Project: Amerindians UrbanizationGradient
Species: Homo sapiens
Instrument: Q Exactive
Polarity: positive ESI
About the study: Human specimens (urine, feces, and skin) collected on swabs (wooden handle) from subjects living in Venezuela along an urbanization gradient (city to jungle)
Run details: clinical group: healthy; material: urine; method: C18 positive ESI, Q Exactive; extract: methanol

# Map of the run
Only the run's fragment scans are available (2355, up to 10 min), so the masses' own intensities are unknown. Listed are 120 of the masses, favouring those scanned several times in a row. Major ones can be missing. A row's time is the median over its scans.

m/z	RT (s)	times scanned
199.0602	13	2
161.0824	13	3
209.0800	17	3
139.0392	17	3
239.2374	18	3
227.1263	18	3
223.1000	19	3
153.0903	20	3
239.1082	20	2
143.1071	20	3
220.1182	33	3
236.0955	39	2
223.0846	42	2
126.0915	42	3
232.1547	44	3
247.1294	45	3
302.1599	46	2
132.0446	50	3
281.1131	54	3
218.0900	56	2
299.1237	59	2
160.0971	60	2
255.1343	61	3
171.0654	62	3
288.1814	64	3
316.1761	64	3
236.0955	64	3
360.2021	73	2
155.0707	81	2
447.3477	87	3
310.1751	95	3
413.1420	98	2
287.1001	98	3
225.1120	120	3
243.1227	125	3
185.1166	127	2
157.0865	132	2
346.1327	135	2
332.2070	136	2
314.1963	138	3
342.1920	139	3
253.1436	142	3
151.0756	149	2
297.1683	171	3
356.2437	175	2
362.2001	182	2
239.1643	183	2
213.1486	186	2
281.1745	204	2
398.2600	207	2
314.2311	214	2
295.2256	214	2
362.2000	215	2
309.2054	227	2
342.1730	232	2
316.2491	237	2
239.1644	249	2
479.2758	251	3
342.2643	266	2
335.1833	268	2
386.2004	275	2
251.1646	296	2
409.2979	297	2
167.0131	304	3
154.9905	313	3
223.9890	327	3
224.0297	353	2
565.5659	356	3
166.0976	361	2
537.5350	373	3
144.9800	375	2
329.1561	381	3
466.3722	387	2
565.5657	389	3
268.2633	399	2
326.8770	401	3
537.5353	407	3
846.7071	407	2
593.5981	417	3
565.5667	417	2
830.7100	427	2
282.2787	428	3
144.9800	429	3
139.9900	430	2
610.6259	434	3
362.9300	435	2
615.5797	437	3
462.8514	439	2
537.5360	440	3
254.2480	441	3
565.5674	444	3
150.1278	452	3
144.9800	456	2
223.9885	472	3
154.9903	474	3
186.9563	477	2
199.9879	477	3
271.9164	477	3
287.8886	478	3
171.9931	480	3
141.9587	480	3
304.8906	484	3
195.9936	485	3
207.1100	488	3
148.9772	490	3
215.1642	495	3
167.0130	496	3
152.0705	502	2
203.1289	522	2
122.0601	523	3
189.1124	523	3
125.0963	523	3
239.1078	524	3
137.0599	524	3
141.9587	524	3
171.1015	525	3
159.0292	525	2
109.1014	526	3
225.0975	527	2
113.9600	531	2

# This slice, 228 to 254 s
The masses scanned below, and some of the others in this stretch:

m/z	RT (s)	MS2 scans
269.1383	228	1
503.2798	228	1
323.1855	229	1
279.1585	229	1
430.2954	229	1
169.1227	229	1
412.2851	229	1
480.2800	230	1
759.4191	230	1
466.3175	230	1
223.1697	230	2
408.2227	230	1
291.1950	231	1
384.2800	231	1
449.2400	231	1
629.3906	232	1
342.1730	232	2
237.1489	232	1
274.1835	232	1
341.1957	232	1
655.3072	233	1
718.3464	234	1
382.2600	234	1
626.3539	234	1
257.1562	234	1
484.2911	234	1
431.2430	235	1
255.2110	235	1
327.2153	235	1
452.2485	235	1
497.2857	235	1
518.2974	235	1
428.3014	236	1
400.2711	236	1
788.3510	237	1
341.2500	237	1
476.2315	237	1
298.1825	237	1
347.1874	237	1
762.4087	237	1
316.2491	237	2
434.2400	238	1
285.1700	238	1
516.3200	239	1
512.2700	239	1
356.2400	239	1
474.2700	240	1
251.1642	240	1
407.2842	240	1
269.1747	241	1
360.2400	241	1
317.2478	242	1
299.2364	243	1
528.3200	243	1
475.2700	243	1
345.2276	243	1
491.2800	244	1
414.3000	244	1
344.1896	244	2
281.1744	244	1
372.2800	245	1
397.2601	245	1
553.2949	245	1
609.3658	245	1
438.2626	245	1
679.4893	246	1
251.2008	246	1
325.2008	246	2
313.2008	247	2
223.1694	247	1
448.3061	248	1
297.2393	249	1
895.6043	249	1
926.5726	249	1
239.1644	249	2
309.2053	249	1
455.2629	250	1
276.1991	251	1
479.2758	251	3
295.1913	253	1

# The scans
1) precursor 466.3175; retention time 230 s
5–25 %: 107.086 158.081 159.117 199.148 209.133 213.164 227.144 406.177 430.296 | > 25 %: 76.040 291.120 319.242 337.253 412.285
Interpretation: The ion is C26H44NO6+. Class: Steroids and steroid derivatives.
Peaks: 76.040: C2H6NO2+ | 107.086: C8H11+ | 158.081: C7H12NO3+ | 159.117: C12H15+ | 199.148: C15H19+ | 209.133: C16H17+ | 213.164: C16H21+ | 227.144: C16H19O+ | 319.242: C24H31+ | 337.253: C24H33O+ | 412.285: C26H38NO3+ | 430.296: C26H40NO4+

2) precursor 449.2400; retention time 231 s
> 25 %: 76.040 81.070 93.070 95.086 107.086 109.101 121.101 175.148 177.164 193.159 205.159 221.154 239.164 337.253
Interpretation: Fragments with one fitting formula: 121.101 C9H13+, 109.101 C8H13+, 107.086 C8H11+, 95.086 C7H11+, 93.070 C7H9+, 81.070 C6H9+, 76.040 C2H6NO2+. Candidate ion formulas, none certain: C22H33N4O6+ 0.11. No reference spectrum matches.

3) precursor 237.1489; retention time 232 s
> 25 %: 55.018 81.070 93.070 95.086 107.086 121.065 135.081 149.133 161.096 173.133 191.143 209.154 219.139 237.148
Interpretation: The ion is C14H21O3+.
Peaks: 55.018: C3H3O+ | 81.070: C6H9+ | 93.070: C7H9+ | 95.086: C7H11+ | 107.086: C8H11+ | 121.065: C8H9O+ | 135.081: C9H11O+ | 149.133: C11H17+ | 161.096: C11H13O+ | 173.133: C13H17+ | 191.143: C13H19O+ | 209.154: C13H21O2+ | 219.139: C14H19O2+ | 237.148: C14H21O3+ (precursor)

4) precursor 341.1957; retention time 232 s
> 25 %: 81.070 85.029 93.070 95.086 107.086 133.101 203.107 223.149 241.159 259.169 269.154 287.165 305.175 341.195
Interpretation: The ion is C18H29O6+.
Peaks: 81.070: C6H9+ | 85.029: C4H5O2+ | 93.070: C7H9+ | 95.086: C7H11+ | 107.086: C8H11+ | 133.101: C10H13+ | 223.149: C17H19+ | 241.159: C17H21O+ | 259.169: C17H23O2+ | 269.154: C18H21O2+ | 287.165: C18H23O3+ | 305.175: C18H25O4+ | 341.195: C18H29O6+ (precursor)

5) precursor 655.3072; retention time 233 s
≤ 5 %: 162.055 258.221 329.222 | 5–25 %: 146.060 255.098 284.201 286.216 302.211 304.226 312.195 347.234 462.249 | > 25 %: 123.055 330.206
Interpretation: Candidate ion formulas, none certain: C31H47N2O13+ 0.18. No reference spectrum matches.

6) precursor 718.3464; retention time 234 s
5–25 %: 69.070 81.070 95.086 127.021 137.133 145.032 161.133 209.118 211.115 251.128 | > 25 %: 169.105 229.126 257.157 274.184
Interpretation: Candidate ion formulas, none certain: C34H56NO13S+ 0.59. Assuming C34H56NO13S+: fragments: 274.184 C14H28NO2S+, 257.157 C14H25O2S+, 251.128 C14H19O4+, 229.126 C12H21O2S+, 211.115 C12H19OS+, 209.118 C12H17O3+, 169.105 C10H17S+, 161.133 C12H17+, 145.032 C6H9O2S+, 137.133 C10H17+, 127.021 C6H7OS+, 95.086 C7H11+, 81.070 C6H9+, 69.070 C5H9+. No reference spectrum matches.

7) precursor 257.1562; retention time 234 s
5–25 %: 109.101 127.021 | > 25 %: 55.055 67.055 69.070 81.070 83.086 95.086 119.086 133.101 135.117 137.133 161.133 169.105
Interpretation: Tentative composition C14H25O2S+.
Peaks: 55.055: C4H7+ | 67.055: C5H7+ | 69.070: C5H9+ | 81.070: C6H9+ | 83.086: C6H11+ | 95.086: C7H11+ | 109.101: C8H13+ | 119.086: C9H11+ | 127.021: C6H7OS+ | 133.101: C10H13+ | 135.117: C10H15+ | 137.133: C10H17+ | 161.133: C12H17+ | 169.105: C10H17S+

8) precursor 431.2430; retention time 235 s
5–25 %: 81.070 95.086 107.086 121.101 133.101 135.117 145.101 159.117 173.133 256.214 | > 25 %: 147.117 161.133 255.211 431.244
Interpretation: [M+H-2H2O]+ of C25H38O8; probably Androsterone glucuronide, CC12CCC3C(CCC4CC(OC5OC(C(=O)O)C(O)C(O)C5O)CCC43C)C1CCC2=O or a near isomer. Class: Steroids and steroid derivatives.
Peaks: 81.070: C6H9+ | 95.086: C7H11+ | 107.086: C8H11+ | 121.101: C9H13+ | 133.101: C10H13+ | 135.117: C10H15+ | 145.101: C11H13+ | 147.117: C11H15+ | 159.117: C12H15+ | 161.133: C12H17+ | 173.133: C13H17+ | 255.211: C19H27+ | 431.244: C25H35O6+ (precursor)

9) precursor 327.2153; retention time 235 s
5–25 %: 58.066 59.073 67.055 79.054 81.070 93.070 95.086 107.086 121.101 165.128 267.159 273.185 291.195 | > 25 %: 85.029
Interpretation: Tentative composition C18H31O5+. A better scan would help confirm this.
Peaks: 67.055: C5H7+ | 79.054: C6H7+ | 81.070: C6H9+ | 85.029: C4H5O2+ | 93.070: C7H9+ | 95.086: C7H11+ | 107.086: C8H11+ | 121.101: C9H13+ | 165.128: C11H17O+ | 267.159: C15H23O4+ | 273.185: C18H25O2+ | 291.195: C18H27O3+

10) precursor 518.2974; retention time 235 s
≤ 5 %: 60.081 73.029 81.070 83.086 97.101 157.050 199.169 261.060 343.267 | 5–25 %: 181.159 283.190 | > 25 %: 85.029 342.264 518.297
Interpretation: Neutral losses: C6H8O6 to 342.264. Candidate ion formulas, none certain: C25H44NO10+ 0.75; C26H48NO5S2+ 0.13. Top candidate: [M+NH4]+ of C25H40O10. Assuming C25H44NO10+: assigned product ions: 342.264 C19H36NO4+, 283.190 C16H27O4+, 199.169 C12H23O2+, 181.159 C12H21O+, 97.101 C7H13+, 85.029 C4H5O2+, 73.029 C3H5O2+. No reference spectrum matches.

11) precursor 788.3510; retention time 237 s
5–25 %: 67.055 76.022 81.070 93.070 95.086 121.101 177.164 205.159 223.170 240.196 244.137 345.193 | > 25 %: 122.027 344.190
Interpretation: Fragments with one fitting formula: 121.101 C9H13+, 95.086 C7H11+, 93.070 C7H9+, 81.070 C6H9+, 67.055 C5H7+. No confident formula. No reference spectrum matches.

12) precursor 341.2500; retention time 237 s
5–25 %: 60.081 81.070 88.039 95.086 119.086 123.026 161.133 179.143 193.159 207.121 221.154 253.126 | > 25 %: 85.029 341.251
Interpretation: Tentative composition C23H33O2+.
Peaks: 81.070: C6H9+ | 85.029: C4H5O2+ | 95.086: C7H11+ | 119.086: C9H11+ | 161.133: C12H17+ | 179.143: C12H19O+ | 193.159: C13H21O+ | 221.154: C14H21O2+ | 341.251: C23H33O2+ (precursor)

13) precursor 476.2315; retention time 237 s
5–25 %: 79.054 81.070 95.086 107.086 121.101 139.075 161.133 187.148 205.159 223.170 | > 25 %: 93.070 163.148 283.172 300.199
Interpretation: Neutral losses: C6H8O6 to 300.199. Fragments with one fitting formula: 163.148 C12H19+, 161.133 C12H17+, 121.101 C9H13+, 107.086 C8H11+, 95.086 C7H11+, 93.070 C7H9+, 81.070 C6H9+, 79.054 C6H7+. Candidate ion formulas, none certain: C22H38NO8S+ 0.37. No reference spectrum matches.

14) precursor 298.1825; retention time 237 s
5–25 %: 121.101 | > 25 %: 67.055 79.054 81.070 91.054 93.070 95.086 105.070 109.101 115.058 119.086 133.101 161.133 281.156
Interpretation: Neutral losses: NH3 to 281.156. Candidate ion formulas, none certain: C16H28NO2S+ 0.71. Assuming C16H28NO2S+: assigned product ions: 281.156 C16H25O2S+, 161.133 C12H17+, 133.101 C10H13+, 121.101 C9H13+, 119.086 C9H11+, 115.058 C6H11S+, 109.101 C8H13+, 105.070 C8H9+, 95.086 C7H11+, 93.070 C7H9+, 91.054 C7H7+, 81.070 C6H9+, 79.054 C6H7+, 67.055 C5H7+. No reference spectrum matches.

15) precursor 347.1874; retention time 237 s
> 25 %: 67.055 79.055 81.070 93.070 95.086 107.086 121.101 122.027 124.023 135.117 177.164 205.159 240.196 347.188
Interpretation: C20H27O5+; most likely C20H26O5 as [M+H]+. No structure assigned. A better scan would help confirm this.
Peaks: 67.055: C5H7+ | 79.055: C6H7+ | 81.070: C6H9+ | 93.070: C7H9+ | 95.086: C7H11+ | 107.086: C8H11+ | 121.101: C9H13+ | 135.117: C10H15+ | 177.164: C13H21+ | 205.159: C14H21O+ | 347.188: C20H27O5+ (precursor)

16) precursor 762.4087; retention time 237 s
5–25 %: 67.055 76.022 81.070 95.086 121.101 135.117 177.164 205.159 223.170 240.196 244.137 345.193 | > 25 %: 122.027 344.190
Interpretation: Fragments with one fitting formula: 135.117 C10H15+, 121.101 C9H13+, 95.086 C7H11+, 81.070 C6H9+, 67.055 C5H7+. No confident formula. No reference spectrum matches.

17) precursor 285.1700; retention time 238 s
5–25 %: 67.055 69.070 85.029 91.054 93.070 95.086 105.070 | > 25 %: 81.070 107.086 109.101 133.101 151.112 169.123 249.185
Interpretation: Tentative composition C15H25O5+.
Peaks: 67.055: C5H7+ | 69.070: C5H9+ | 81.070: C6H9+ | 85.029: C4H5O2+ | 91.054: C7H7+ | 93.070: C7H9+ | 95.086: C7H11+ | 105.070: C8H9+ | 107.086: C8H11+ | 109.101: C8H13+ | 133.101: C10H13+ | 151.112: C10H15O+ | 169.123: C10H17O2+

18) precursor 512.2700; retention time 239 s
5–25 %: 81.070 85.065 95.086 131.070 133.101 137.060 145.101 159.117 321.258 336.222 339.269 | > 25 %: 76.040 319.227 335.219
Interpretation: Tentative composition C26H42NO7S+. Class: Steroids and steroid derivatives.
Peaks: 76.040: C2H6NO2+ | 81.070: C6H9+ | 85.065: C5H9O+ | 95.086: C7H11+ | 131.070: C6H11O3+ | 133.101: C10H13+ | 137.060: C8H9O2+ | 145.101: C11H13+ | 159.117: C12H15+ | 319.227: C20H31O3+ | 321.258: C24H33+ | 339.269: C24H35O+
Candidates, with the chance of each: 0.27 CC(CCC(=O)NCC(=O)O)C1CCC2C3CC=C4CC(OS(=O)(=O)O)CCC4(C)C3CCC12C as [M+H]+ | 0.05 CC(CCC(=O)NCC(=O)O)C1CCC2C3C(O)CC4CC(OS(=O)(=O)O)CCC4(C)C3CCC12C as [M+H-H2O]+ | 0.68 something else

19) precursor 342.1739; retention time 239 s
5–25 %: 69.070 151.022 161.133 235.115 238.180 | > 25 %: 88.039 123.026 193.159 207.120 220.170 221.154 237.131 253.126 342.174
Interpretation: C17H28NO4S+; most likely C17H27NO4S as [M+H]+. No structure assigned.
Peaks: 69.070: C5H9+ | 88.039: C3H6NO2+ | 123.026: C7H7S+ | 151.022: C8H7OS+ | 161.133: C12H17+ | 193.159: C13H21O+ | 207.120: C13H19S+ | 220.170: C14H22NO+ | 221.154: C14H21O2+ | 235.115: C14H19OS+ | 237.131: C14H21OS+ | 238.180: C14H24NO2+ | 253.126: C14H21O2S+ | 342.174: C17H28NO4S+ (precursor)

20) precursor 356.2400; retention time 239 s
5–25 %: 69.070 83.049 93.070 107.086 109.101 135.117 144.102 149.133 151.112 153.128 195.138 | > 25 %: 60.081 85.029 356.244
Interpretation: Fragments with one fitting formula: 149.133 C11H17+, 135.117 C10H15+, 109.101 C8H13+, 107.086 C8H11+, 93.070 C7H9+, 85.029 C4H5O2+, 83.049 C5H7O+, 69.070 C5H9+, 60.081 C3H10N+. Often a marker: 85.029 (the acylcarnitine marker); isomers are possible. No confident formula. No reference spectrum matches.

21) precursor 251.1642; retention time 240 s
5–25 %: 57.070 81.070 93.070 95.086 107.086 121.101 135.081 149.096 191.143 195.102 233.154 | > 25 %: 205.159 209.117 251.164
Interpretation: The ion is C15H23O3+.
Peaks: 57.070: C4H9+ | 81.070: C6H9+ | 93.070: C7H9+ | 95.086: C7H11+ | 107.086: C8H11+ | 121.101: C9H13+ | 135.081: C9H11O+ | 149.096: C10H13O+ | 191.143: C13H19O+ | 195.102: C11H15O3+ | 205.159: C14H21O+ | 209.117: C12H17O3+ | 233.154: C15H21O2+ | 251.164: C15H23O3+ (precursor)

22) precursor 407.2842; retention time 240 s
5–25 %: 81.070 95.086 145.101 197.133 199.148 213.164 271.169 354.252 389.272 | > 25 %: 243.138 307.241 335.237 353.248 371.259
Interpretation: Neutral losses: H2O to 389.272. Fragments with one fitting formula: 145.101 C11H13+, 95.086 C7H11+, 81.070 C6H9+. No confident formula. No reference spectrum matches.

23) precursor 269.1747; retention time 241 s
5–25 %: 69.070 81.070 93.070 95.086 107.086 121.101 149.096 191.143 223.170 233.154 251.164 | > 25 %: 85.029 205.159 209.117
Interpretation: The ion is C15H25O4+.
Peaks: 69.070: C5H9+ | 81.070: C6H9+ | 85.029: C4H5O2+ | 93.070: C7H9+ | 95.086: C7H11+ | 107.086: C8H11+ | 121.101: C9H13+ | 149.096: C10H13O+ | 191.143: C13H19O+ | 205.159: C14H21O+ | 209.117: C12H17O3+ | 223.170: C14H23O2+ | 233.154: C15H21O2+ | 251.164: C15H23O3+

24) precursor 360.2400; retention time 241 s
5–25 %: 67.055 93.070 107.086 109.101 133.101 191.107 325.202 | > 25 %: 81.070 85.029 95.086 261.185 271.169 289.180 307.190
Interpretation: acylcarnitine; CAR 11:1;O2; C18H33NO6; [M+H]+.
Peaks: 67.055: C5H7+ | 81.070: C6H9+ | 85.029: C4H5O2+ | 93.070: C7H9+ | 95.086: C7H11+ | 107.086: C8H11+ | 109.101: C8H13+ | 133.101: C10H13+ | 191.107: C12H15O2+ | 261.185: C17H25O2+ | 271.169: C18H23O2+ | 289.180: C18H25O3+ | 307.190: C18H27O4+ | 325.202: C18H29O5+

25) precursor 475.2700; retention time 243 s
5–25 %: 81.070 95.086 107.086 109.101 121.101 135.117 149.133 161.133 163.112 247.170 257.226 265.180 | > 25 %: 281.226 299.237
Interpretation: Tentative composition C27H39O7+. This ion alone may not settle the call.
Peaks: 81.070: C6H9+ | 95.086: C7H11+ | 107.086: C8H11+ | 109.101: C8H13+ | 121.101: C9H13+ | 135.117: C10H15+ | 149.133: C11H17+ | 161.133: C12H17+ | 163.112: C11H15O+ | 247.170: C16H23O2+ | 257.226: C19H29+ | 265.180: C16H25O3+ | 281.226: C21H29+ | 299.237: C21H31O+

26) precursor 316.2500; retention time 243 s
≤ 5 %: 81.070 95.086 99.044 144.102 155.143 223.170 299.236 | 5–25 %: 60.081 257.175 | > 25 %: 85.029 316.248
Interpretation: CAR 10:0, C17H33NO4, [M+H]+ (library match). Branching and the place of the chain on the backbone are not determined. (acylcarnitine).
Peaks: 60.081: C3H10N+ | 81.070: C6H9+ | 85.029: C4H5O2+ | 95.086: C7H11+ | 144.102: C7H14NO2+ | 155.143: C10H19O+ | 257.175: C14H25O4+ | 316.248: C17H34NO4+ (precursor)

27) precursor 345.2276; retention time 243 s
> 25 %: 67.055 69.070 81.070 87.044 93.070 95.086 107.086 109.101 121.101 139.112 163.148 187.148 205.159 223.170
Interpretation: C18H33O6+; most likely C18H32O6 as [M+H]+. No structure assigned. A better scan would help confirm this.
Peaks: 67.055: C5H7+ | 69.070: C5H9+ | 81.070: C6H9+ | 87.044: C4H7O2+ | 93.070: C7H9+ | 95.086: C7H11+ | 107.086: C8H11+ | 109.101: C8H13+ | 121.101: C9H13+ | 139.112: C9H15O+ | 163.148: C12H19+ | 187.148: C14H19+ | 223.170: C14H23O2+

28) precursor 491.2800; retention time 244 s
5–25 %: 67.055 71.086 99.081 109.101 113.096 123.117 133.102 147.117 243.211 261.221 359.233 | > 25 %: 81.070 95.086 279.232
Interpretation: Candidate ion formulas, none certain: C31H39O5+ 0.79. Assuming C31H39O5+: assigned ions: 279.232 C18H31O2+, 261.221 C18H29O+, 243.211 C18H27+, 147.117 C11H15+, 133.102 C10H13+, 123.117 C9H15+, 113.096 C7H13O+, 109.101 C8H13+, 99.081 C6H11O+, 95.086 C7H11+, 81.070 C6H9+, 71.086 C5H11+, 67.055 C5H7+. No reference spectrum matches.

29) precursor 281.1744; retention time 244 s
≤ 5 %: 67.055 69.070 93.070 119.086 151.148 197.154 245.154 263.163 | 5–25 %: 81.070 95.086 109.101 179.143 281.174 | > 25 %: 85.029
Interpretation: The ion is C16H25O4+.
Peaks: 67.055: C5H7+ | 81.070: C6H9+ | 85.029: C4H5O2+ | 95.086: C7H11+ | 109.101: C8H13+ | 179.143: C12H19O+ | 197.154: C12H21O2+ | 281.174: C16H25O4+ (precursor)
Candidates for C16H24O4 [M+H]+, with the chance of each: 0.11 CC1CCCC=CC2CC(O)CC2C(O)C=CC(=O)O1 | 0.89 something else

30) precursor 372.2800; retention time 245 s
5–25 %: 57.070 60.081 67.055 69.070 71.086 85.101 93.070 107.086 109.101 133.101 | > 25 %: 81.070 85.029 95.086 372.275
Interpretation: Fragments with one fitting formula: 133.101 C10H13+, 109.101 C8H13+, 107.086 C8H11+, 95.086 C7H11+, 93.070 C7H9+, 85.101 C6H13+, 85.029 C4H5O2+, 81.070 C6H9+, 71.086 C5H11+, 69.070 C5H9+, 67.055 C5H7+, 60.081 C3H10N+, 57.070 C4H9+. Often a marker: 85.029 (the acylcarnitine marker); isomers are possible. No confident formula. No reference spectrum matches.

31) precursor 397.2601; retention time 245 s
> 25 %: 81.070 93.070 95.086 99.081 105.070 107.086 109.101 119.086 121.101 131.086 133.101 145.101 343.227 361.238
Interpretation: The ion is C22H37O6+. A better scan would help confirm this.
Peaks: 81.070: C6H9+ | 93.070: C7H9+ | 95.086: C7H11+ | 99.081: C6H11O+ | 105.070: C8H9+ | 107.086: C8H11+ | 109.101: C8H13+ | 119.086: C9H11+ | 121.101: C9H13+ | 131.086: C10H11+ | 133.101: C10H13+ | 145.101: C11H13+ | 343.227: C22H31O3+ | 361.238: C22H33O4+

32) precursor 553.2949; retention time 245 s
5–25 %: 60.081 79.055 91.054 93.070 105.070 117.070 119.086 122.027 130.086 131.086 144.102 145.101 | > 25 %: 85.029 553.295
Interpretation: Fragments with one fitting formula: 145.101 C11H13+, 144.102 C7H14NO2+, 131.086 C10H11+, 130.086 C6H12NO2+, 119.086 C9H11+, 117.070 C9H9+, 105.070 C8H9+, 93.070 C7H9+, 91.054 C7H7+, 85.029 C4H5O2+, 79.055 C6H7+, 60.081 C3H10N+. Often a marker: 85.029 (the acylcarnitine marker); isomers are possible. Candidate ion formulas, none certain: C28H45N2O7S+ 0.21. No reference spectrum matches.

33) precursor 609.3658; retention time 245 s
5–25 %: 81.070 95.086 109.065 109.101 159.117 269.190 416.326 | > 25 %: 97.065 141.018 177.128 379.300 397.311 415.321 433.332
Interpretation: C33H53O10+; most likely C33H52O10 as [M+H]+. No structure assigned. Class: Steroids and steroid derivatives.
Peaks: 81.070: C6H9+ | 95.086: C7H11+ | 97.065: C6H9O+ | 109.065: C7H9O+ | 109.101: C8H13+ | 141.018: C6H5O4+ | 159.117: C12H15+ | 177.128: C12H17O+ | 269.190: C19H25O+ | 379.300: C27H39O+ | 397.311: C27H41O2+ | 415.321: C27H43O3+ | 433.332: C27H45O4+

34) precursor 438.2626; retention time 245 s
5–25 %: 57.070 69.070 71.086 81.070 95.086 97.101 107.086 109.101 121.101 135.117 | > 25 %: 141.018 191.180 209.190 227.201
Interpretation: Fragments with one fitting formula: 135.117 C10H15+, 121.101 C9H13+, 109.101 C8H13+, 107.086 C8H11+, 97.101 C7H13+, 95.086 C7H11+, 81.070 C6H9+, 71.086 C5H11+, 69.070 C5H9+, 57.070 C4H9+. Candidate ion formulas, none certain: C20H41NO7P+ 0.42; C27H36NO4+ 0.10. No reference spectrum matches.

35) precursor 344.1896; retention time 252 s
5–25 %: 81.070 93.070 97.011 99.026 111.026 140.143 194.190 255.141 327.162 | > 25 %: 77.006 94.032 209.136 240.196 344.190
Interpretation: The ion is C17H30NO4S+.
Peaks: 77.006: C2H5OS+ | 81.070: C6H9+ | 93.070: C7H9+ | 94.032: C2H8NOS+ | 97.011: C5H5S+ | 99.026: C5H7S+ | 111.026: C6H7S+ | 140.143: C9H18N+ | 194.190: C13H24N+ | 209.136: C13H21S+ | 240.196: C14H26NO2+ | 255.141: C14H23O2S+ | 327.162: C17H27O4S+ | 344.190: C17H30NO4S+ (precursor)

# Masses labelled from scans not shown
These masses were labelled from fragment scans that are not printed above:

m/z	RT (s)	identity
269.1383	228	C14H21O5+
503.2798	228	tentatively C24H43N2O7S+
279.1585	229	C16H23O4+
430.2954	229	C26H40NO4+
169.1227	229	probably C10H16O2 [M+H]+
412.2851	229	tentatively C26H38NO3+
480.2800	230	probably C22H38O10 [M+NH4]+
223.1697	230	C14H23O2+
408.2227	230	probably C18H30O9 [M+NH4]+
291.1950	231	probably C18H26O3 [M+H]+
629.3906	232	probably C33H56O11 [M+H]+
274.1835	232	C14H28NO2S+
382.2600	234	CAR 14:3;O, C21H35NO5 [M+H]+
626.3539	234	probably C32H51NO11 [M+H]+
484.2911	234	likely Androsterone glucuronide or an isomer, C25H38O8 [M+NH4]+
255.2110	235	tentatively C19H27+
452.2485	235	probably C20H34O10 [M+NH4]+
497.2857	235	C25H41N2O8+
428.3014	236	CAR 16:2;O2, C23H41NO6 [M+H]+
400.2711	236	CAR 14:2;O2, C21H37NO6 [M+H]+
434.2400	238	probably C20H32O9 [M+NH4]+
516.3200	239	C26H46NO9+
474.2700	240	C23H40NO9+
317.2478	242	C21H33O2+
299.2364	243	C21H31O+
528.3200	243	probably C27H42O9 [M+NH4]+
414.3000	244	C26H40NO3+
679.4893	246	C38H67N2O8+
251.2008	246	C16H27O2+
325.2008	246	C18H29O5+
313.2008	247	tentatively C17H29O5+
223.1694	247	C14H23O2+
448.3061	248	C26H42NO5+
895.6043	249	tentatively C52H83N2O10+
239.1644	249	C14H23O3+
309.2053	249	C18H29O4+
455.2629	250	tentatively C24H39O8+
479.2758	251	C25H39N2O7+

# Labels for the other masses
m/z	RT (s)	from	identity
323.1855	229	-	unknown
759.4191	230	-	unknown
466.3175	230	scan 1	C26H44NO6+
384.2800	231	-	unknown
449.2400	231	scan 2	unknown
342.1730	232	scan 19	probably C17H27NO4S [M+H]+
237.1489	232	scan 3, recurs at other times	C14H21O3+ (perhaps background, or a peak's tail)
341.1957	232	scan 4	C18H29O6+
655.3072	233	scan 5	unknown
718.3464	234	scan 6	unknown
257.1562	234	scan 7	tentatively C14H25O2S+
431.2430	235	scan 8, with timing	probably [M+H-2H2O]+ of the molecule that gives 484.2911 (likely Androsterone glucuronide or an isomer)
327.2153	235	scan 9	tentatively C18H31O5+
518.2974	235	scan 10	unknown
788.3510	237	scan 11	unknown
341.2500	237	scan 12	tentatively C23H33O2+
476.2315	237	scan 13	unknown
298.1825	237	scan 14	unknown
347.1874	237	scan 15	probably C20H26O5 [M+H]+
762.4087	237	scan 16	unknown
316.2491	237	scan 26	putatively CAR 10:0, C17H33NO4 [M+H]+
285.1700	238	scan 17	tentatively C15H25O5+
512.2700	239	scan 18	tentatively C26H42NO7S+
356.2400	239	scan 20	unknown
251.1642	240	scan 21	C15H23O3+
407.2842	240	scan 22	unknown
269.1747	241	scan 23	C15H25O4+
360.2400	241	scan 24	CAR 11:1;O2, C18H33NO6 [M+H]+
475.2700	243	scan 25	tentatively C27H39O7+
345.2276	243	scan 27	probably C18H32O6 [M+H]+
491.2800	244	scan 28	unknown
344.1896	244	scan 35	C17H30NO4S+
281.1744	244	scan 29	C16H25O4+
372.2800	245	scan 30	unknown
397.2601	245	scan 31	probably C22H37O6+
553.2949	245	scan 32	unknown
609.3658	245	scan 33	probably C33H52O10 [M+H]+
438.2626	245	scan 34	unknown
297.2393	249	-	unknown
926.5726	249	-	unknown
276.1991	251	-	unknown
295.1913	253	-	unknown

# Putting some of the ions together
- At 234 s, 2 masses probably come from one molecule, likely Androsterone glucuronide or an isomer (C25H38O8): 484.2911 [M+NH4]+ and 431.2430 [M+H-2H2O]+.